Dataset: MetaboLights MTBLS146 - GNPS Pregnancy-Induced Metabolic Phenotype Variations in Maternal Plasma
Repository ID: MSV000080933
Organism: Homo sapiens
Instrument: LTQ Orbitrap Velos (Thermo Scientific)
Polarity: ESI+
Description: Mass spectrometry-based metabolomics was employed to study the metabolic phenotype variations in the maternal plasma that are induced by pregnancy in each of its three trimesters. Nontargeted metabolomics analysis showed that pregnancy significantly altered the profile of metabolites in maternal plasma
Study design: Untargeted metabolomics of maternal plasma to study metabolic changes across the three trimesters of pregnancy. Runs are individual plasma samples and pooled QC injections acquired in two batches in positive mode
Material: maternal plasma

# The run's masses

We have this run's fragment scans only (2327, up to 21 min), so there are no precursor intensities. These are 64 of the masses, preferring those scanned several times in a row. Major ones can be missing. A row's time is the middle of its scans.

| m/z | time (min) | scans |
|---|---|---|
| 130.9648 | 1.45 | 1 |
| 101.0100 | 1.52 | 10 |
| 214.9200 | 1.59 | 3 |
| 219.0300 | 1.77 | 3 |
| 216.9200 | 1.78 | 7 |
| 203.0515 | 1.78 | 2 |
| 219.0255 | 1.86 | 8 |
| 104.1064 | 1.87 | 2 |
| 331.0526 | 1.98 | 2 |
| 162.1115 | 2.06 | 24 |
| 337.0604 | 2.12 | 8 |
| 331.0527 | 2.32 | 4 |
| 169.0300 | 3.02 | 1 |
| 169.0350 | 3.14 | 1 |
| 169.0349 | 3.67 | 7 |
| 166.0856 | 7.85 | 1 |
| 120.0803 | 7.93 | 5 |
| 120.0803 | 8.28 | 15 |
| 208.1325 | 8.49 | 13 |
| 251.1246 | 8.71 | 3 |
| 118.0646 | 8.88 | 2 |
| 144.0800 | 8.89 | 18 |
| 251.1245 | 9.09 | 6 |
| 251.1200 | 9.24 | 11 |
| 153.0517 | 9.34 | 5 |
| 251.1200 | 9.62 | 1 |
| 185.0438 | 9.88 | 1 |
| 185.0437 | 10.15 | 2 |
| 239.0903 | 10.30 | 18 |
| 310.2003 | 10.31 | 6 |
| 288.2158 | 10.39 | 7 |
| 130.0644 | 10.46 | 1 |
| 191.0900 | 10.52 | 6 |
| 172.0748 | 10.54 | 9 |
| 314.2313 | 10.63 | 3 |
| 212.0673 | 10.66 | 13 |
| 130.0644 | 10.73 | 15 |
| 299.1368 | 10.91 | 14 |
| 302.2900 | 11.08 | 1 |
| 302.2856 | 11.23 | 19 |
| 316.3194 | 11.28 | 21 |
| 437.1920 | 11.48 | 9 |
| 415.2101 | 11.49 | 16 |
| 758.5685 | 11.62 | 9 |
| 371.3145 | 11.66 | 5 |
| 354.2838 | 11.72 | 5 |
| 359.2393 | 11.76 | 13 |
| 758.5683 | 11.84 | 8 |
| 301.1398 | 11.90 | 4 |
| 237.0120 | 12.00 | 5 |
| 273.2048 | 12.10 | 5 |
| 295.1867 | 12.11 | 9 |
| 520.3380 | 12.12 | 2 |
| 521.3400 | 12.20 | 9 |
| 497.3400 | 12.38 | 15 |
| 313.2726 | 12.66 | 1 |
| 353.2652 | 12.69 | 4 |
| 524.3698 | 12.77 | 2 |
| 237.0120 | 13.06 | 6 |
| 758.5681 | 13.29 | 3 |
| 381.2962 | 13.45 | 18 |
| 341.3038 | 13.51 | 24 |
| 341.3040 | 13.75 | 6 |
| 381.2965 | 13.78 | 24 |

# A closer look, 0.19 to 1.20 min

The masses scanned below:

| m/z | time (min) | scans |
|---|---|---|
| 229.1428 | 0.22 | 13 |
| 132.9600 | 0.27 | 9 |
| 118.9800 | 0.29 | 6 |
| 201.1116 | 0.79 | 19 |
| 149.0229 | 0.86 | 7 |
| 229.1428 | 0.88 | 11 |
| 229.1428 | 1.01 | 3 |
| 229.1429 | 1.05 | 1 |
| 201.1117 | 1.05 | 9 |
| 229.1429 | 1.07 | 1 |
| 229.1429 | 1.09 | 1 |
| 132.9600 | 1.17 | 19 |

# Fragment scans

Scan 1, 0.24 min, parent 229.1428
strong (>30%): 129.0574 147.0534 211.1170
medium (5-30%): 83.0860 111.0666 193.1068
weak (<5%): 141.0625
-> Ion formula C12H21O4+; adduct and structure open. A better scan would help confirm this. Some main peaks are unassigned, so the spectrum may be mixed.

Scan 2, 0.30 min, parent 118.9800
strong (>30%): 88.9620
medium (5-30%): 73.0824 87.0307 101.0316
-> Likely inorganic or metal-containing ion. A better scan would help confirm this. (p = 0.78)

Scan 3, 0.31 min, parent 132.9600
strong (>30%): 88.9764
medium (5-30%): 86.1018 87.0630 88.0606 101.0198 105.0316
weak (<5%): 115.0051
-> Likely inorganic or metal-containing ion. A better scan would help confirm this. (p = 0.78)

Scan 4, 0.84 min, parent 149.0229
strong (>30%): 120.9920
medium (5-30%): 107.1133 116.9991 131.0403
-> Tentative composition C8H5O3+. (p = 0.74)

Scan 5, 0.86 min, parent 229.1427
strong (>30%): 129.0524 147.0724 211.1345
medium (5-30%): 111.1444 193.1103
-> Tentative composition C12H21O4+. A better scan would help confirm this. (p = 0.72).
Peaks: m/z 211.1345 C12H19O3+ (H2O lost)

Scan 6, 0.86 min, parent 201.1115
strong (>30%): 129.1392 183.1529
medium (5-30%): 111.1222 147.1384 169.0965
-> Tentative composition C10H17O4+. A better scan would help confirm this. Some main peaks are unassigned, so the spectrum may be mixed.

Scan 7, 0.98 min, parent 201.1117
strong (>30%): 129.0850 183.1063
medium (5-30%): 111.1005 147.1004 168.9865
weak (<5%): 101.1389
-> Tentative composition C10H17O4+. A better scan would help confirm this. Some main peaks are unassigned, so the spectrum may be mixed.

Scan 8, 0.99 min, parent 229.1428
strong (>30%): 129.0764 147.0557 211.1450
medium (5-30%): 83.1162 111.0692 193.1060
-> Tentative composition C12H21O4+. A better scan would help confirm this. Some main peaks are unassigned, so the spectrum may be mixed.

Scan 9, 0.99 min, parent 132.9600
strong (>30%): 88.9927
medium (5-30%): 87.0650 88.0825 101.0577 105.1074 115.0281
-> Likely inorganic or metal-containing ion. A better scan would help confirm this. (p = 0.78)

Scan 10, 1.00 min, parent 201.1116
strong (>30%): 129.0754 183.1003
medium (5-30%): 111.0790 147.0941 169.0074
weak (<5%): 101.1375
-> Tentative composition C10H17O4+. A better scan would help confirm this. (p = 0.68).
Peaks: m/z 111.0790 C7H11O+ (C3H6O3 lost) | m/z 183.1003 C10H15O3+ (H2O lost)

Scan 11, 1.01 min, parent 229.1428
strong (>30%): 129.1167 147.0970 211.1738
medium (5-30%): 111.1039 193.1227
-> Ion formula C12H21O4+; adduct and structure open. A better scan would help confirm this. Some main peaks are unassigned, so the spectrum may be mixed.

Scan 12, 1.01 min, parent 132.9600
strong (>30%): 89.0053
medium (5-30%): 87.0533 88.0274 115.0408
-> Likely inorganic or metal-containing ion. A better scan would help confirm this. (p = 0.78)

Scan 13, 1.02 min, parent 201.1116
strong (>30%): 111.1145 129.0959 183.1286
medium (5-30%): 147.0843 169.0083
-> Tentative composition C10H17O4+. A better scan would help confirm this. Some main peaks are unassigned, so the spectrum may be mixed.

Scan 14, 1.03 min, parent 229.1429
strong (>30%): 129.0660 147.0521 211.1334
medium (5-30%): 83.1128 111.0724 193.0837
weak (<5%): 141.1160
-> Tentative composition C12H21O4+. A better scan would help confirm this. (p = 0.72).
Peaks: m/z 211.1334 C12H19O3+ (H2O lost)

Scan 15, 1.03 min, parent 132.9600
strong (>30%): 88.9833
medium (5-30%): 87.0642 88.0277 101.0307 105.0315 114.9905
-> Likely inorganic or metal-containing ion. (p = 0.80)

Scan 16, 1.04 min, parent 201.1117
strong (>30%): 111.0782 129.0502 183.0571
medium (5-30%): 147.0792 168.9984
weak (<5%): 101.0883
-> Tentative composition C10H17O4+. A better scan would help confirm this. Some main peaks are unassigned, so the spectrum may be mixed.

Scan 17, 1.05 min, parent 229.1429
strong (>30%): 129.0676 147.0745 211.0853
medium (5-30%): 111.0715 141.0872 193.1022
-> Tentative composition C12H21O4+. A better scan would help confirm this. Some main peaks are unassigned, so the spectrum may be mixed.

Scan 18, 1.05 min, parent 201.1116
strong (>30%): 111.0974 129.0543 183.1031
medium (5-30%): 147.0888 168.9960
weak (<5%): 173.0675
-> Tentative composition C10H17O4+. A better scan would help confirm this. (p = 0.63).
Peaks: m/z 129.0543 C6H9O3+ (C4H8O lost) | m/z 183.1031 C10H15O3+ (H2O lost)

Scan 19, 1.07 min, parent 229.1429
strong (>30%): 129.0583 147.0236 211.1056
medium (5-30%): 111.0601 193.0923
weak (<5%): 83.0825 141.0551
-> Tentative composition C12H21O4+. A better scan would help confirm this. Some main peaks are unassigned, so the spectrum may be mixed.

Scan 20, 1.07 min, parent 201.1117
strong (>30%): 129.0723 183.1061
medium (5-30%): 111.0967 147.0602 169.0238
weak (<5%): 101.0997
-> Tentative composition C10H17O4+. A better scan would help confirm this. Some main peaks are unassigned, so the spectrum may be mixed.

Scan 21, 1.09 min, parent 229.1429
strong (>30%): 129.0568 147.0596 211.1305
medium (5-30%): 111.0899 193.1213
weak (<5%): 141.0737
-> Tentative composition C12H21O4+. A better scan would help confirm this.

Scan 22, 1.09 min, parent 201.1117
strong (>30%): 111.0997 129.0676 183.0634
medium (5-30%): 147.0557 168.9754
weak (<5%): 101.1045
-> Tentative composition C10H17O4+. A better scan would help confirm this. Some main peaks are unassigned, so the spectrum may be mixed.

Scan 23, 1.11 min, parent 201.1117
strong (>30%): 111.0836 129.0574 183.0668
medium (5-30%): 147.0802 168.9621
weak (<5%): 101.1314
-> Tentative composition C10H17O4+. A better scan would help confirm this. Some main peaks are unassigned, so the spectrum may be mixed.

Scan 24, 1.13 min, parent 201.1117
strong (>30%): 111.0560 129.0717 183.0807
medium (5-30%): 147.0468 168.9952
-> Tentative composition C10H17O4+. A better scan would help confirm this. Some main peaks are unassigned, so the spectrum may be mixed.

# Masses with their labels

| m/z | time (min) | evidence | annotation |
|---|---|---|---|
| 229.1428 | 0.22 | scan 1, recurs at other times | probably C12H21O4+ (the spectrum may be mixed) (perhaps background, or a peak's tail) |
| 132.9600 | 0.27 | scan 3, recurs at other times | probably an inorganic or metal-containing ion (perhaps background, or a peak's tail) |
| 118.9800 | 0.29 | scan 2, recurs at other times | probably an inorganic or metal-containing ion (perhaps background, or a peak's tail) |
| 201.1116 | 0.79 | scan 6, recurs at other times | tentatively C10H17O4+ (the spectrum may be mixed) (perhaps background, or a peak's tail) |
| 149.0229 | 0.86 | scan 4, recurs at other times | tentatively C8H5O3+ (perhaps background, or a peak's tail) |
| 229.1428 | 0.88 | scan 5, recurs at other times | tentatively C12H21O4+ (perhaps background, or a peak's tail) |
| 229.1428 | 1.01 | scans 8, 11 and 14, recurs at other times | tentatively C12H21O4+ (the spectrum may be mixed) (perhaps background, or a peak's tail) |
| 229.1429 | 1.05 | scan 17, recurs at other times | tentatively C12H21O4+ (the spectrum may be mixed) (perhaps background, or a peak's tail) |
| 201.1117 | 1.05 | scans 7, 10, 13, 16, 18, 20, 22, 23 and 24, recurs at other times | tentatively C10H17O4+ (the spectrum may be mixed) (perhaps background, or a peak's tail) |
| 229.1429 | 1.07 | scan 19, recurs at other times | tentatively C12H21O4+ (the spectrum may be mixed) (perhaps background, or a peak's tail) |
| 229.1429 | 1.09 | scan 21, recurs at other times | tentatively C12H21O4+ (perhaps background, or a peak's tail) |
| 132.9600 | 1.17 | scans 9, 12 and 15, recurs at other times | probably an inorganic or metal-containing ion (perhaps background, or a peak's tail) |